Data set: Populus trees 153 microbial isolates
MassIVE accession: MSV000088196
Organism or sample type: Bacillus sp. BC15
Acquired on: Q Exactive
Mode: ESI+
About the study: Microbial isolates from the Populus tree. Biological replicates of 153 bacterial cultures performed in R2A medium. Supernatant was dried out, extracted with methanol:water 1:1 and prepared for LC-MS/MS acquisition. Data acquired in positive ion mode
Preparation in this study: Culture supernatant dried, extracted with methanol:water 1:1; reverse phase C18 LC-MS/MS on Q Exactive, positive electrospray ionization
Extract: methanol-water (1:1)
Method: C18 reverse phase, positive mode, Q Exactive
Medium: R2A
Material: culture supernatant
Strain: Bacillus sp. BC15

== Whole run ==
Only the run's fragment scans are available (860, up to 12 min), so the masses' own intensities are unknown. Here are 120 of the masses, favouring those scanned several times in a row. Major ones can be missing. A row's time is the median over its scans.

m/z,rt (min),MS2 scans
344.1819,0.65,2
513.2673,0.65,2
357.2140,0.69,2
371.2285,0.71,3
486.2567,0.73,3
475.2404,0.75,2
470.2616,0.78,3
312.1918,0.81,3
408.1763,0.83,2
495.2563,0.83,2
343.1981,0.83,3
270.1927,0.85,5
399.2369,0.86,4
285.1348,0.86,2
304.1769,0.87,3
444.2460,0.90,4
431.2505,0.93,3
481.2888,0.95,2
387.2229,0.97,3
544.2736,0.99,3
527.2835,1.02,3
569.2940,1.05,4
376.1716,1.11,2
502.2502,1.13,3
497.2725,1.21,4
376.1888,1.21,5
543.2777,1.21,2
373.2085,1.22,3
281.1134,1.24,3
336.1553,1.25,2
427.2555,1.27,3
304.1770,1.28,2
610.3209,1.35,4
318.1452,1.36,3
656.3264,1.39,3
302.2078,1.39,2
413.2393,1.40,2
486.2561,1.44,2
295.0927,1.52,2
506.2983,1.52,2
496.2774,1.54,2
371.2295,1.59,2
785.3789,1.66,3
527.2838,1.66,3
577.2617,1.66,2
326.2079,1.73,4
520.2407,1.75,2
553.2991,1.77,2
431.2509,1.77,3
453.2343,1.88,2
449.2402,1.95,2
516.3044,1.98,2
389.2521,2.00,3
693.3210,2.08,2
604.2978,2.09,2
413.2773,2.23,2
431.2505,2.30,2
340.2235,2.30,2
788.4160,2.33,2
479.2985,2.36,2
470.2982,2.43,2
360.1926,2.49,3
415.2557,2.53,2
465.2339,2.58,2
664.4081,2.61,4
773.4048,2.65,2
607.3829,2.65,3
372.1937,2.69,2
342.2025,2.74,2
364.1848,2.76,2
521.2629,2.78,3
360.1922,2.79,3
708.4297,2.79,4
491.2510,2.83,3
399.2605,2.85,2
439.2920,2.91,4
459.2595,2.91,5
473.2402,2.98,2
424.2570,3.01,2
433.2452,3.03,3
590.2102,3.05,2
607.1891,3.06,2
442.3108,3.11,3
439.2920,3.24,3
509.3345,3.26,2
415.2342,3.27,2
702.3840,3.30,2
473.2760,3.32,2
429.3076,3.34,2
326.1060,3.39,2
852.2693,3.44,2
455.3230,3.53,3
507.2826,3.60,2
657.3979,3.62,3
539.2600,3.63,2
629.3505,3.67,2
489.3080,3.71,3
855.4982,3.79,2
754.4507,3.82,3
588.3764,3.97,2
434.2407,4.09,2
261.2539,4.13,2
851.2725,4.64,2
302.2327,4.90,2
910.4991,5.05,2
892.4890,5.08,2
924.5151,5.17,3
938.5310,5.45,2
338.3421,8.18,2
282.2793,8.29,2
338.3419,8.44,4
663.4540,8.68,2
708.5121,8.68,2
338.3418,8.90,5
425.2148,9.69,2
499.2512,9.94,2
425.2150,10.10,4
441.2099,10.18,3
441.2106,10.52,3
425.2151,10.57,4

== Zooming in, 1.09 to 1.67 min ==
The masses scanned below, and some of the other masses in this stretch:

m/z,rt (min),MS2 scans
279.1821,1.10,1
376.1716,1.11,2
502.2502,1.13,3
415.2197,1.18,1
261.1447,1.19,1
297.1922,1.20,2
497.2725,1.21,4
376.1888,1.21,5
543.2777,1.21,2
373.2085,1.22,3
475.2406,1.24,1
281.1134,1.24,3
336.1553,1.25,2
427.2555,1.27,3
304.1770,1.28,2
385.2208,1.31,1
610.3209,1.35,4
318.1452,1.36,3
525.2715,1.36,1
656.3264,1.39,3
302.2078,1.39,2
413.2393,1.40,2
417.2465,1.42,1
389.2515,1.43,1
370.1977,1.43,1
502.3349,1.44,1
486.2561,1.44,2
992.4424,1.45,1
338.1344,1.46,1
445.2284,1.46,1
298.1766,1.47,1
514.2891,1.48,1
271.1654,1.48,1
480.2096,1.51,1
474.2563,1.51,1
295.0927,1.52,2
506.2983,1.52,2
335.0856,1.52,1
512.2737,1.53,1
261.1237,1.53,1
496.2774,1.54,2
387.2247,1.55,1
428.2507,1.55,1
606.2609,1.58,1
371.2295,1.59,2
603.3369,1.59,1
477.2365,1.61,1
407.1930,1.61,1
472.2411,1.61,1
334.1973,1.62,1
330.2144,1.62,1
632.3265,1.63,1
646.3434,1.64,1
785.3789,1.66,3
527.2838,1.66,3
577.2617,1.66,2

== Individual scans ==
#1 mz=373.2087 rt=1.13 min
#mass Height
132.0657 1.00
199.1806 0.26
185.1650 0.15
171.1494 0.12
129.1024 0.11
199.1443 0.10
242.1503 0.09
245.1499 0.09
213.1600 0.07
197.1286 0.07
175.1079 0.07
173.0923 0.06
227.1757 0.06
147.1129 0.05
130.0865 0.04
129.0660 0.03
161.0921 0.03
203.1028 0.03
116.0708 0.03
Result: C16H29N4O6+; most likely C16H28N4O6 as [M+H]+. No structure assigned.
Fragment ions:
  130.0865 C6H12NO2+
  132.0657 C5H10NO3+
  147.1129 C6H15N2O2+
  171.1494 C9H19N2O+
  173.0923 C7H13N2O3+
  175.1079 C7H15N2O3+
  185.1650 C10H21N2O+
  197.1286 C10H17N2O2+
  199.1443 C10H19N2O2+
  199.1806 C11H23N2O+
  213.1600 C11H21N2O2+
  227.1757 C12H23N2O2+
  242.1503 C11H20N3O3+
  245.1499 C11H21N2O4+

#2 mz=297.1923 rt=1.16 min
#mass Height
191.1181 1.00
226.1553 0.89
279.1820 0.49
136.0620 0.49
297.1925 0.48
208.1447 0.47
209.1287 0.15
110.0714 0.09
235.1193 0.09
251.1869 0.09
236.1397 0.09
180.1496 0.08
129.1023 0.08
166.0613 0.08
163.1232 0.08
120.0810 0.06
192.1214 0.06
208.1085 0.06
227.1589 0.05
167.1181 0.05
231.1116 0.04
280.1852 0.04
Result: Tentative composition C14H25N4O3+.
Fragment ions:
  110.0714 C5H8N3+
  163.1232 C10H15N2+
  166.0613 C7H8N3O2+
  167.1181 C9H15N2O+
  180.1496 C10H18N3+
  191.1181 C11H15N2O+
  208.1085 C10H14N3O2+ (C4H11NO lost)
  208.1447 C11H18N3O+ (C3H7NO2 lost)
  209.1287 C11H17N2O2+ (C3H8N2O lost)
  226.1553 C11H20N3O2+ (C3H5NO lost)
  235.1193 C11H15N4O2+
  236.1397 C12H18N3O2+ (C2H7NO lost)
  251.1869 C13H23N4O+ (CH2O2 lost)
  279.1820 C14H23N4O2+ (H2O lost)
  297.1925 C14H25N4O3+ precursor

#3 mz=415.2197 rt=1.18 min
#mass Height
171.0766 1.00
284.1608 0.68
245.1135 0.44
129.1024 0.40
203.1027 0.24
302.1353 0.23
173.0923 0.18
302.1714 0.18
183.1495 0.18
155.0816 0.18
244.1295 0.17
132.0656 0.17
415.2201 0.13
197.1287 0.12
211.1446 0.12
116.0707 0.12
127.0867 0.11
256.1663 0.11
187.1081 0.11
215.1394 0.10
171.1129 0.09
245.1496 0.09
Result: C18H31N4O7+; most likely C18H30N4O7 as [M+H]+. No structure assigned.
Fragment ions:
  116.0707 C5H10NO2+
  127.0867 C6H11N2O+
  132.0656 C5H10NO3+
  155.0816 C7H11N2O2+
  171.0766 C7H11N2O3+
  171.1129 C8H15N2O2+
  173.0923 C7H13N2O3+
  183.1495 C10H19N2O+
  187.1081 C8H15N2O3+
  197.1287 C10H17N2O2+
  203.1027 C8H15N2O4+
  211.1446 C11H19N2O2+
  215.1394 C10H19N2O3+
  244.1295 C10H18N3O4+
  245.1135 C10H17N2O5+
  245.1496 C11H21N2O4+
  256.1663 C12H22N3O3+
  284.1608 C13H22N3O4+
  302.1353 C12H20N3O6+
  302.1714 C13H24N3O5+
  415.2201 C18H31N4O7+ precursor

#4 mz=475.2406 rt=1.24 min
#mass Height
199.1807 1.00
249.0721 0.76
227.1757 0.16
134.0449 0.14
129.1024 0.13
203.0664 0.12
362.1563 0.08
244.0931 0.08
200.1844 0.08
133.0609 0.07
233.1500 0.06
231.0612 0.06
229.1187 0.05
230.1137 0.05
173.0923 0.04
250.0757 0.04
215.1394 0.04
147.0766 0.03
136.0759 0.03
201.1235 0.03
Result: C20H35N4O9+; most likely C20H34N4O9 as [M+H]+. No structure assigned.
Fragment ions:
  133.0609 C4H9N2O3+
  134.0449 C4H8NO4+
  173.0923 C7H13N2O3+
  199.1807 C11H23N2O+
  203.0664 C7H11N2O5+
  215.1394 C10H19N2O3+
  227.1757 C12H23N2O2+
  229.1187 C10H17N2O4+
  230.1137 C9H16N3O4+
  231.0612 C8H11N2O6+
  233.1500 C10H21N2O4+
  244.0931 C9H14N3O5+
  249.0721 C8H13N2O7+
  362.1563 C14H24N3O8+

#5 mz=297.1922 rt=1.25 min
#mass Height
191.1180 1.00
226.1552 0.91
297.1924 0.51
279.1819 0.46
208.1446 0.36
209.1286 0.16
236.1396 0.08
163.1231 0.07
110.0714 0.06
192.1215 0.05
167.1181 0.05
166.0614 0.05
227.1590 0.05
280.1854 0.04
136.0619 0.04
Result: Tentative composition C14H25N4O3+.
Fragment ions:
  110.0714 C5H8N3+
  163.1231 C10H15N2+
  166.0614 C7H8N3O2+
  167.1181 C9H15N2O+
  191.1180 C11H15N2O+
  208.1446 C11H18N3O+ (C3H7NO2 lost)
  209.1286 C11H17N2O2+ (C3H8N2O lost)
  226.1552 C11H20N3O2+ (C3H5NO lost)
  236.1396 C12H18N3O2+ (C2H7NO lost)
  279.1819 C14H23N4O2+ (H2O lost)
  297.1924 C14H25N4O3+ precursor

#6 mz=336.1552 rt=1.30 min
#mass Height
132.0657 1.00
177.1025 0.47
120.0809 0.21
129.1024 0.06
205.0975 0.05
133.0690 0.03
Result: C16H22N3O5+; most likely C16H21N3O5 as [M+H]+. No structure assigned.
Ranked candidates for C16H21N3O5 [M+H]+:
  NCC(=O)NC(Cc1ccccc1)C(=O)N1CC(O)CC1C(=O)O (in silico): 0.13
  NC(Cc1ccccc1)C(=O)NCC(=O)N1CC(O)CC1C(=O)O (in silico): 0.08
  none of these: 0.79
Fragment ions:
  132.0657 C5H10NO3+
  177.1025 C10H13N2O+
  205.0975 C11H13N2O2+

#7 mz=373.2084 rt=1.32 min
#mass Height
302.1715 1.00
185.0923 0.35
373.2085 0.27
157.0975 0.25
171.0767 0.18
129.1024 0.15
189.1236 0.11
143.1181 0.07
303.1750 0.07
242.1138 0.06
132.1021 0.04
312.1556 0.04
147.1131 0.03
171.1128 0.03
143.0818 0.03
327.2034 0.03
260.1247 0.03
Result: C16H29N4O6+; most likely C16H28N4O6 as [M+H]+. No structure assigned.
Fragment ions:
  143.1181 C7H15N2O+
  157.0975 C7H13N2O2+
  171.0767 C7H11N2O3+
  185.0923 C8H13N2O3+
  189.1236 C8H17N2O3+
  242.1138 C10H16N3O4+
  302.1715 C13H24N3O5+ (C3H5NO lost)
  373.2085 C16H29N4O6+ precursor

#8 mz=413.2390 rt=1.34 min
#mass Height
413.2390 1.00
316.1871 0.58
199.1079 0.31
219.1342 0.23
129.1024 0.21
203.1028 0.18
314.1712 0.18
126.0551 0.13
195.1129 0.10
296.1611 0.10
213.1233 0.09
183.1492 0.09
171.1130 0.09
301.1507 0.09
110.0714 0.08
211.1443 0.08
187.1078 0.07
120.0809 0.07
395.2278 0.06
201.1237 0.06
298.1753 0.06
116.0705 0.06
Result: C19H33N4O6+; most likely C19H32N4O6 as [M+H]+. No structure assigned.
Ranked candidates for C19H32N4O6 [M+H]+:
  CC(C)C(NC(=O)C(NC(=O)C1CCCN1C(=O)C1CCCN1)C(C)O)C(=O)O (in silico): 0.20
  none of these: 0.80
Fragment ions:
  110.0714 C5H8N3+
  116.0705 C5H10NO2+
  126.0551 C6H8NO2+
  171.1130 C8H15N2O2+
  183.1492 C10H19N2O+
  187.1078 C8H15N2O3+
  195.1129 C10H15N2O2+
  199.1079 C9H15N2O3+
  201.1237 C9H17N2O3+
  203.1028 C8H15N2O4+
  211.1443 C11H19N2O2+
  213.1233 C10H17N2O3+
  219.1342 C9H19N2O4+
  296.1611 C14H22N3O4+
  298.1753 C14H24N3O4+
  301.1507 C12H21N4O5+
  314.1712 C14H24N3O5+ (C5H9NO lost)
  316.1871 C14H26N3O5+ (C5H7NO lost)
  395.2278 C19H31N4O5+ (H2O lost)
  413.2390 C19H33N4O6+ precursor

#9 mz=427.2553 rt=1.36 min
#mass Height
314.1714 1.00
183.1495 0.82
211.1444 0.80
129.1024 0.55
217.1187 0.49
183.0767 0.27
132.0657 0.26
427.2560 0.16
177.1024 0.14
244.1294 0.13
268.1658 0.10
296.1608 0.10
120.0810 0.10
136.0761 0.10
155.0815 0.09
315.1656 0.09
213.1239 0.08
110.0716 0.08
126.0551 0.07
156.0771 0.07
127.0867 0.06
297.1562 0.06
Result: C20H35N4O6+; most likely C20H34N4O6 as [M+H]+. No structure assigned.
Fragment ions:
  110.0716 C5H8N3+
  126.0551 C6H8NO2+
  127.0867 C6H11N2O+
  132.0657 C5H10NO3+
  136.0761 C8H10NO+
  155.0815 C7H11N2O2+
  156.0771 C6H10N3O2+
  177.1024 C10H13N2O+
  183.0767 C8H11N2O3+
  183.1495 C10H19N2O+
  211.1444 C11H19N2O2+
  213.1239 C10H17N2O3+
  217.1187 C9H17N2O4+
  244.1294 C10H18N3O4+
  268.1658 C13H22N3O3+
  296.1608 C14H22N3O4+
  297.1562 C13H21N4O4+
  314.1714 C14H24N3O5+
  315.1656 C13H23N4O5+
  427.2560 C20H35N4O6+ precursor

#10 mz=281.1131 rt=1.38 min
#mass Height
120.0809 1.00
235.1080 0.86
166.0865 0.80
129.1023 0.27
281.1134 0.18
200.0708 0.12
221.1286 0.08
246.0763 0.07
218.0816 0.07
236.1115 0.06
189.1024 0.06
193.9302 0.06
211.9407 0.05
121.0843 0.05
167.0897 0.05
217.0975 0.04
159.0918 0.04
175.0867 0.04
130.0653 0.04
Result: C13H16N2O5, [M+H]+: Asp-Phe or an isomer (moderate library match). NC(CC(=O)O)C(=O)NC(Cc1ccccc1)C(=O)O.
Fragment ions:
  130.0653 C9H8N+
  166.0865 C9H12NO2+
  175.0867 C10H11N2O+
  200.0708 C12H10NO2+
  217.0975 C12H13N2O2+ (CH2O2 + H2O lost)
  235.1080 C12H15N2O3+ (CH2O2 lost)
  246.0763 C13H12NO4+ (H2O + NH3 lost)
  281.1134 C13H17N2O5+ precursor

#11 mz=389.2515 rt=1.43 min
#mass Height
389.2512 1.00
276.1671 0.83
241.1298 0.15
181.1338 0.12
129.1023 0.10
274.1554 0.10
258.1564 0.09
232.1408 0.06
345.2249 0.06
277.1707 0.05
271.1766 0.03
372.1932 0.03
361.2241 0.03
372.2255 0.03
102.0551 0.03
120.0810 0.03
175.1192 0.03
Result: C16H33N6O5+; most likely C16H32N6O5 as [M+H]+. No structure assigned. Likely class: Polypeptides.
Fragment ions:
  181.1338 C10H17N2O+
  232.1408 C8H18N5O3+
  241.1298 C10H17N4O3+
  258.1564 C10H20N5O3+
  271.1766 C12H23N4O3+
  274.1554 C15H20N3O2+
  276.1671 C10H22N5O4+
  345.2249 C14H29N6O4+ (C2H4O lost)
  389.2512 C16H33N6O5+ precursor

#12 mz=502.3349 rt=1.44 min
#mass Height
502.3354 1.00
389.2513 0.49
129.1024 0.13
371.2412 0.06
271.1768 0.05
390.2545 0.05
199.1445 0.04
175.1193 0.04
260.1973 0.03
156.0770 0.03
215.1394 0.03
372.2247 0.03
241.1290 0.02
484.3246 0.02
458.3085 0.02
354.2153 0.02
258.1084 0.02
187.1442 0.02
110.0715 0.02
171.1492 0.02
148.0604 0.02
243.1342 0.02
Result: C22H44N7O6+; most likely C22H43N7O6 as [M+H]+. No structure assigned.
Fragment ions:
  110.0715 C5H8N3+
  156.0770 C6H10N3O2+
  175.1193 C6H15N4O2+
  187.1442 C9H19N2O2+
  199.1445 C10H19N2O2+
  215.1394 C10H19N2O3+
  241.1290 C10H17N4O3+
  258.1084 C10H16N3O5+
  260.1973 C12H26N3O3+
  271.1768 C12H23N4O3+
  371.2412 C16H31N6O4+
  372.2247 C16H30N5O5+
  389.2513 C16H33N6O5+
  458.3085 C20H40N7O5+ (C2H4O lost)
  484.3246 C22H42N7O5+ (H2O lost)
  502.3354 C22H44N7O6+ precursor

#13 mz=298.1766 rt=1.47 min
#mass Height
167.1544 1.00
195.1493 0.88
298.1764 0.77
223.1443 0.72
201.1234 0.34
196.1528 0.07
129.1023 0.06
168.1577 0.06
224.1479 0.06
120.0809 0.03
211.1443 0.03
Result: Tentative composition C14H24N3O4+.
Fragment ions:
  167.1544 C10H19N2+
  195.1493 C11H19N2O+
  201.1234 C9H17N2O3+ (C5H7NO lost)
  223.1443 C12H19N2O2+ (C2H5NO2 lost)
  298.1764 C14H24N3O4+ precursor

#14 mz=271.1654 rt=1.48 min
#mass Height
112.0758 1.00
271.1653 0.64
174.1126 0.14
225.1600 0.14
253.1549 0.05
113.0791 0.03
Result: C13H23N2O4+; most likely C13H22N2O4 as [M+H]+. No structure assigned.
Fragment ions:
  112.0758 C6H10NO+
  174.1126 C8H16NO3+ (C5H7NO lost)
  225.1600 C12H21N2O2+ (CH2O2 lost)
  253.1549 C13H21N2O3+ (H2O lost)
  271.1653 C13H23N2O4+ precursor

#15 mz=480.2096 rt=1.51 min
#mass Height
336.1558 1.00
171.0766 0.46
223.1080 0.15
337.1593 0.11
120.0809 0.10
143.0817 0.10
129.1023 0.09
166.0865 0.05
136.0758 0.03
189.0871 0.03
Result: C21H30N5O8+; most likely C21H29N5O8 as [M+H]+. No structure assigned.
Ranked candidates for C21H29N5O8 [M+H]+:
  NCC(=O)NC(CO)C(=O)N1CC(O)CC1C(=O)NCC(=O)NC(Cc1ccccc1)C(=O)O (in silico): 0.18
  none of these: 0.82
Fragment ions:
  143.0817 C6H11N2O2+
  166.0865 C9H12NO2+
  171.0766 C7H11N2O3+
  223.1080 C11H15N2O3+
  336.1558 C16H22N3O5+

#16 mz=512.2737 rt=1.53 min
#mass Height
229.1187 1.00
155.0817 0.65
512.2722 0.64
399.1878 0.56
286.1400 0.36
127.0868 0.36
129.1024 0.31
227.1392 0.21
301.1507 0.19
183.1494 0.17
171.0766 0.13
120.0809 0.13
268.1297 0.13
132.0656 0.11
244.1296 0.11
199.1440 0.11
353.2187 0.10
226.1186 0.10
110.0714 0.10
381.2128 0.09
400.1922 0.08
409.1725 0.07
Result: C23H38N5O8+; most likely C23H37N5O8 as [M+H]+. No structure assigned.
Fragment ions:
  110.0714 C5H8N3+
  127.0868 C6H11N2O+
  132.0656 C5H10NO3+
  155.0817 C7H11N2O2+
  171.0766 C7H11N2O3+
  183.1494 C10H19N2O+
  199.1440 C10H19N2O2+
  226.1186 C10H16N3O3+
  227.1392 C11H19N2O3+
  229.1187 C10H17N2O4+
  244.1296 C10H18N3O4+
  268.1297 C12H18N3O4+
  286.1400 C12H20N3O5+
  301.1507 C12H21N4O5+
  381.2128 C18H29N4O5+
  399.1878 C17H27N4O7+
  409.1725 C18H25N4O7+
  512.2722 C23H38N5O8+ precursor

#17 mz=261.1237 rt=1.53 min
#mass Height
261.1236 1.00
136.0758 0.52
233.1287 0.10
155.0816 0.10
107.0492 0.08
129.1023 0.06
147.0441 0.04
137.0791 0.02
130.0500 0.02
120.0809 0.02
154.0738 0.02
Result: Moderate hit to cyclo(tyrosyl-prolyl), O=C1C(Cc2ccc(O)cc2)N=C(O)C2CCCN12; C14H16N2O3 as [M+H]+. The formula is firmer than the structure.
Fragment ions:
  107.0492 C7H7O+
  136.0758 C8H10NO+
  147.0441 C9H7O2+
  155.0816 C7H11N2O2+
  233.1287 C13H17N2O2+ (CO lost)
  261.1236 C14H17N2O3+ precursor

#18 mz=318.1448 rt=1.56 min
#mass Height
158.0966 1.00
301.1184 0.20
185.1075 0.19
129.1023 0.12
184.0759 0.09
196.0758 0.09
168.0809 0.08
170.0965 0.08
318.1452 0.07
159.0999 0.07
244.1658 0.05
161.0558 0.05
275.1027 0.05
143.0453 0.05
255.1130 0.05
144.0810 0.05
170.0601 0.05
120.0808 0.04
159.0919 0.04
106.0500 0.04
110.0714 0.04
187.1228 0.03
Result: Ion formula C16H20N3O4+; adduct and structure open. Likely class: Harmala alkaloids.
Fragment ions:
  143.0453 C5H7N2O3+
  144.0810 C10H10N+
  158.0966 C11H12N+
  159.0919 C10H11N2+
  161.0558 C5H9N2O4+
  168.0809 C12H10N+
  170.0601 C11H8NO+
  170.0965 C12H12N+
  184.0759 C12H10NO+
  185.1075 C12H13N2+
  196.0758 C13H10NO+
  255.1130 C15H15N2O2+ (CH5NO2 lost)
  275.1027 C14H15N2O4+ (C2H5N lost)
  301.1184 C16H17N2O4+ (NH3 lost)
  318.1452 C16H20N3O4+ precursor

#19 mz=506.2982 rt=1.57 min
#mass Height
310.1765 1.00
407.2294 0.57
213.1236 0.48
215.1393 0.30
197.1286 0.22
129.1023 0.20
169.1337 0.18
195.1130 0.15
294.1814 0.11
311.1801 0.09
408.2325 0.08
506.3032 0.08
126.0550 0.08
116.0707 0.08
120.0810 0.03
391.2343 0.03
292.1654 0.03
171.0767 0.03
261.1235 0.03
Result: C25H40N5O6+; most likely C25H39N5O6 as [M+H]+. No structure assigned.
Ranked candidates for C25H39N5O6 [M+H]+:
  CC(C)C(N)C(=O)N1CCCC1C(=O)N1CCCC1C(=O)N1CCCC1C(=O)N1CCCC1C(=O)O (in silico): 0.20
  none of these: 0.80
Fragment ions:
  116.0707 C5H10NO2+
  126.0550 C6H8NO2+
  169.1337 C9H17N2O+
  195.1130 C10H15N2O2+
  197.1286 C10H17N2O2+
  213.1236 C10H17N2O3+
  215.1393 C10H19N2O3+
  294.1814 C15H24N3O3+
  310.1765 C15H24N3O4+
  407.2294 C20H31N4O5+ (C5H9NO lost)
  506.3032 C25H40N5O6+ precursor

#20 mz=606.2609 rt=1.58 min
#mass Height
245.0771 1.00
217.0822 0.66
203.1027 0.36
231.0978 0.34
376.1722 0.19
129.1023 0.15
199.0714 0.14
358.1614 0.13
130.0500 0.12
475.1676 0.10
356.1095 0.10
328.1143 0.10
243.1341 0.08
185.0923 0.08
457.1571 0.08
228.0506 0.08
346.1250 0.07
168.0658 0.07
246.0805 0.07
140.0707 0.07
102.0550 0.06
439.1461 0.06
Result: C24H40N5O13+; most likely C24H39N5O13 as [M+H]+. No structure assigned.
Fragment ions:
  102.0550 C4H8NO2+
  130.0500 C5H8NO3+
  140.0707 C7H10NO2+
  168.0658 C8H10NO3+
  185.0923 C8H13N2O3+
  199.0714 C8H11N2O4+
  203.1027 C8H15N2O4+
  217.0822 C8H13N2O5+
  228.0506 C9H10NO6+
  231.0978 C9H15N2O5+
  243.1341 C11H19N2O4+
  245.0771 C9H13N2O6+
  328.1143 C13H18N3O7+
  346.1250 C13H20N3O8+
  356.1095 C14H18N3O8+
  358.1614 C15H24N3O7+
  376.1722 C15H26N3O8+
  439.1461 C17H27O13+
  457.1571 C18H25N4O10+
  475.1676 C18H27N4O11+

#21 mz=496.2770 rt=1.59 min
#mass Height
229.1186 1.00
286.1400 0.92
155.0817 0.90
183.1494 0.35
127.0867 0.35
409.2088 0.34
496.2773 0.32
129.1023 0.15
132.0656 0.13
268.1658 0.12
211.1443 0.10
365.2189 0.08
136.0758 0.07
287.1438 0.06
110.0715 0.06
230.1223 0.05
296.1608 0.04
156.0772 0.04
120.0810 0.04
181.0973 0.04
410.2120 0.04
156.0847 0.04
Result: C23H38N5O7+; most likely C23H37N5O7 as [M+H]+. No structure assigned. Likely class: Polypeptides.
Ranked candidates for C23H37N5O7 [M+H]+:
  CC(C)CC(NC(=O)C1CCCN1)C(=O)NCC(=O)N1CCCC1C(=O)N1CC(O)CC1C(=O)O (in silico): 0.08
  CCC(C)C(NC(=O)C1CCCN1)C(=O)NCC(=O)N1CCCC1C(=O)N1CC(O)CC1C(=O)O (in silico): 0.03
  none of these: 0.89
Fragment ions:
  110.0715 C5H8N3+
  127.0867 C6H11N2O+
  132.0656 C5H10NO3+
  136.0758 C8H10NO+
  155.0817 C7H11N2O2+
  156.0772 C6H10N3O2+
  181.0973 C9H13N2O2+
  183.1494 C10H19N2O+
  211.1443 C11H19N2O2+
  229.1186 C10H17N2O4+
  268.1658 C13H22N3O3+
  286.1400 C12H20N3O5+
  296.1608 C14H22N3O4+
  365.2189 C18H29N4O4+
  409.2088 C19H29N4O6+ (C4H9NO lost)
  496.2773 C23H38N5O7+ precursor

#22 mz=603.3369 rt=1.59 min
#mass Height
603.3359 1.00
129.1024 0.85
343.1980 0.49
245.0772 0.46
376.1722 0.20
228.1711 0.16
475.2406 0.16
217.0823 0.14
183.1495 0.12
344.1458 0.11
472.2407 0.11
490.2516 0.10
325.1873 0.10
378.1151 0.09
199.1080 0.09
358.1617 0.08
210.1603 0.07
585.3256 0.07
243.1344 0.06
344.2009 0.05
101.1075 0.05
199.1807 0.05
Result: C26H47N6O10+; most likely C26H46N6O10 as [M+H]+. No structure assigned.
Fragment ions:
  101.1075 C5H13N2+
  183.1495 C10H19N2O+
  199.1080 C9H15N2O3+
  199.1807 C11H23N2O+
  210.1603 C11H20N3O+
  217.0823 C8H13N2O5+
  228.1711 C11H22N3O2+
  243.1344 C11H19N2O4+
  245.0772 C9H13N2O6+
  343.1980 C15H27N4O5+
  344.1458 C14H22N3O7+
  358.1617 C15H24N3O7+
  376.1722 C15H26N3O8+
  378.1151 C13H20N3O10+
  472.2407 C20H34N5O8+
  475.2406 C20H35N4O9+
  490.2516 C20H36N5O9+
  585.3256 C26H45N6O9+ (H2O lost)
  603.3359 C26H47N6O10+ precursor

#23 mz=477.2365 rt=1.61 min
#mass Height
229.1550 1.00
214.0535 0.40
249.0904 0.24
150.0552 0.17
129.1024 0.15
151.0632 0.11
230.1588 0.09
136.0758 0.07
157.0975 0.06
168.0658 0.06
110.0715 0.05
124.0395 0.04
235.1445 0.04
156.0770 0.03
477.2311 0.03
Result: Ion formula C20H37N4O7S+; adduct and structure open.
Fragment ions:
  110.0715 C5H8N3+
  136.0758 C8H10NO+
  150.0552 C8H8NO2+
  151.0632 C8H9NO2+•
  157.0975 C7H13N2O2+
  168.0658 C8H10NO3+
  214.0535 C9H12NO3S+
  229.1550 C11H21N2O3+

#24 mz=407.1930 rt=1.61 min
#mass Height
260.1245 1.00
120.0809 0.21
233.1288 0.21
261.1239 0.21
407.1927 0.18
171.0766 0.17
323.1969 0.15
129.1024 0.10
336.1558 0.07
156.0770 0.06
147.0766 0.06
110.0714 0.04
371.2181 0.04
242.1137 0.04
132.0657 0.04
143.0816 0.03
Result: C19H27N4O6+; most likely C19H26N4O6 as [M+H]+. No structure assigned.
Fragment ions:
  110.0714 C5H8N3+
  147.0766 C5H11N2O3+
  156.0770 C6H10N3O2+
  171.0766 C7H11N2O3+
  233.1288 C13H17N2O2+
  260.1245 C10H18N3O5+
  261.1239 C14H17N2O3+
  323.1969 C17H27N2O4+ (C2N2O2 lost)
  336.1558 C16H22N3O5+ (C3H5NO lost)
  407.1927 C19H27N4O6+ precursor

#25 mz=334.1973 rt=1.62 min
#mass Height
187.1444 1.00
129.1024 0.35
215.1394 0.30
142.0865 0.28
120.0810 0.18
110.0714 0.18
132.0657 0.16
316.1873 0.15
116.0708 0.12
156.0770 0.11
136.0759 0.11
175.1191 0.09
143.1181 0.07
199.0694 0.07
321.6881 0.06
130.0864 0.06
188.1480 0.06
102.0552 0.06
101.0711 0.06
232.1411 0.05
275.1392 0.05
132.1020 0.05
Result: C14H28N3O6+; most likely C14H27N3O6 as [M+H]+. No structure assigned.
Ranked candidates for C14H27N3O6 [M+H]+:
  Thr-Ile-Thr, CCC(C)C(NC(=O)C(N)C(C)O)C(=O)NC(C(=O)O)C(C)O: 0.07
  Thr-Leu-Thr, CC(C)CC(NC(=O)C(N)C(C)O)C(=O)NC(C(=O)O)C(C)O: 0.05
  none of these: 0.88
Fragment ions:
  101.0711 C4H9N2O+
  102.0552 C4H8NO2+
  110.0714 C5H8N3+
  116.0708 C5H10NO2+
  130.0864 C6H12NO2+
  132.0657 C5H10NO3+
  132.1020 C6H14NO2+
  136.0759 C8H10NO+
  142.0865 C7H12NO2+
  143.1181 C7H15N2O+
  156.0770 C6H10N3O2+
  187.1444 C9H19N2O2+
  215.1394 C10H19N2O3+
  316.1873 C14H26N3O5+ (H2O lost)

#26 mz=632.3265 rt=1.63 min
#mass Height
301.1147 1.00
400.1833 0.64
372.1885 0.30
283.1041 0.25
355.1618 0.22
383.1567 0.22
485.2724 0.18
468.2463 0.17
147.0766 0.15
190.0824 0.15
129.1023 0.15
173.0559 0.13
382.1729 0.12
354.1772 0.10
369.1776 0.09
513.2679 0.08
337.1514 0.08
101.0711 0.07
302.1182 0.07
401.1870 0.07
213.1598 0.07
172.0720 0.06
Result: C26H46N7O11+; most likely C26H45N7O11 as [M+H]+. No structure assigned.
Fragment ions:
  101.0711 C4H9N2O+
  147.0766 C5H11N2O3+
  172.0720 C6H10N3O3+
  173.0559 C6H9N2O4+
  190.0824 C6H12N3O4+
  213.1598 C11H21N2O2+
  283.1041 C11H15N4O5+
  301.1147 C11H17N4O6+
  337.1514 C15H21N4O5+
  355.1618 C15H23N4O6+
  369.1776 C16H25N4O6+
  372.1885 C15H26N5O6+
  382.1729 C16H24N5O6+
  468.2463 C21H34N5O7+
  513.2679 C22H37N6O8+

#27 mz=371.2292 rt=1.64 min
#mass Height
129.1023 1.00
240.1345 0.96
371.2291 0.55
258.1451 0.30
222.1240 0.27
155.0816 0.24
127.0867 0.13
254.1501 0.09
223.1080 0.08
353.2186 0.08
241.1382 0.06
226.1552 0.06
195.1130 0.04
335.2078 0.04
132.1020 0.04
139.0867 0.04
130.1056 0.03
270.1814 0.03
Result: Ion formula C17H31N4O5+; adduct and structure open.
Fragment ions:
  127.0867 C6H11N2O+
  132.1020 C6H14NO2+
  155.0816 C7H11N2O2+
  195.1130 C10H15N2O2+
  222.1240 C11H16N3O2+
  223.1080 C11H15N2O3+
  226.1552 C11H20N3O2+
  240.1345 C11H18N3O3+
  254.1501 C12H20N3O3+
  258.1451 C11H20N3O4+
  335.2078 C17H27N4O3+ (2 H2O lost)
  353.2186 C17H29N4O4+ (H2O lost)
  371.2291 C17H31N4O5+ precursor

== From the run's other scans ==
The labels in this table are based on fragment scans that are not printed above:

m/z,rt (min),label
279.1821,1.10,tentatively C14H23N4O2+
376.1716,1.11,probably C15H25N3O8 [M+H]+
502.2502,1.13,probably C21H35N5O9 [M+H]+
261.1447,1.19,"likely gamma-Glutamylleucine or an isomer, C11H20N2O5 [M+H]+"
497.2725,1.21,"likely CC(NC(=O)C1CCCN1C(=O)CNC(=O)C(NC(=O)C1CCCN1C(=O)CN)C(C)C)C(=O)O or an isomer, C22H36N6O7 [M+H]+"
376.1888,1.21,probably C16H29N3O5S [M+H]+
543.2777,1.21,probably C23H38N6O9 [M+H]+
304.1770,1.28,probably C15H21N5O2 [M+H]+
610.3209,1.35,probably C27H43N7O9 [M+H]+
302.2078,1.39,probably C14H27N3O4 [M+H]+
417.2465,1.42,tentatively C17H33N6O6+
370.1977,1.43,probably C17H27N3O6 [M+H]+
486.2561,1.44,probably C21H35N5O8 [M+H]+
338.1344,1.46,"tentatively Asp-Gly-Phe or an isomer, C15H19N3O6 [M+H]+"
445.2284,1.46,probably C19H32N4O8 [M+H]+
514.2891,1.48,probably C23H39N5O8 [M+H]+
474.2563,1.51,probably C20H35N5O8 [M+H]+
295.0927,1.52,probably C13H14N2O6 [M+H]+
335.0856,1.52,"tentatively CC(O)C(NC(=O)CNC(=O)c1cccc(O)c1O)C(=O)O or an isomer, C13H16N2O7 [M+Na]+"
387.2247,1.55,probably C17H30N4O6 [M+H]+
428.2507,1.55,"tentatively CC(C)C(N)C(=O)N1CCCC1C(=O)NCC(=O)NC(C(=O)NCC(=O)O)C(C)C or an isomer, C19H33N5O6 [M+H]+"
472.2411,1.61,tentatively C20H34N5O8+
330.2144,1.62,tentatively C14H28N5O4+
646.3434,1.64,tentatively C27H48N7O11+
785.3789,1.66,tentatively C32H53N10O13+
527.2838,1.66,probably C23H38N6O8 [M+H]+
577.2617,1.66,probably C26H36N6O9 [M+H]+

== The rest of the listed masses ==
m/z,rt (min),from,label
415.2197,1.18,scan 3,probably C18H30N4O7 [M+H]+
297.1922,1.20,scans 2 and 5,tentatively C14H25N4O3+
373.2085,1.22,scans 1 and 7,probably C16H28N4O6 [M+H]+
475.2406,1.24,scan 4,probably C20H34N4O9 [M+H]+
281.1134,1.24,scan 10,"tentatively Asp-Phe or an isomer, C13H16N2O5 [M+H]+"
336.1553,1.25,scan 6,probably C16H21N3O5 [M+H]+
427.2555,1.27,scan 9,probably C20H34N4O6 [M+H]+
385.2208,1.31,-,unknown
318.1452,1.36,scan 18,C16H20N3O4+
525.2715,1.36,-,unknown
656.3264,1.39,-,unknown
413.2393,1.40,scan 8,probably C19H32N4O6 [M+H]+
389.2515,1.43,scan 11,probably C16H32N6O5 [M+H]+
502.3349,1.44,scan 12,probably C22H43N7O6 [M+H]+
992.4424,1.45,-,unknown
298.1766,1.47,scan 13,tentatively C14H24N3O4+
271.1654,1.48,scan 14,probably C13H22N2O4 [M+H]+
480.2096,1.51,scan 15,probably C21H29N5O8 [M+H]+
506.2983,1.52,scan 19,probably C25H39N5O6 [M+H]+
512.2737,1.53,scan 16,probably C23H37N5O8 [M+H]+
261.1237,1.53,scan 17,"tentatively cyclo(tyrosyl-prolyl) or an isomer, C14H16N2O3 [M+H]+"
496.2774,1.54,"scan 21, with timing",probably [M+H-H2O]+ of the molecule that gives 514.2891 (C23H39N5O8)
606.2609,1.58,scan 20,probably C24H39N5O13 [M+H]+
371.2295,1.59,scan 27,C17H31N4O5+
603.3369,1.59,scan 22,probably C26H46N6O10 [M+H]+
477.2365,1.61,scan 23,C20H37N4O7S+
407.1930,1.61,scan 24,probably C19H26N4O6 [M+H]+
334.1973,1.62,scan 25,probably C14H27N3O6 [M+H]+
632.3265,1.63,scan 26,probably C26H45N7O11 [M+H]+

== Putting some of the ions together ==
- At 1.48 min, 2 masses probably come from one molecule, C23H39N5O8: 514.2891 [M+H]+ and 496.2774 [M+H-H2O]+.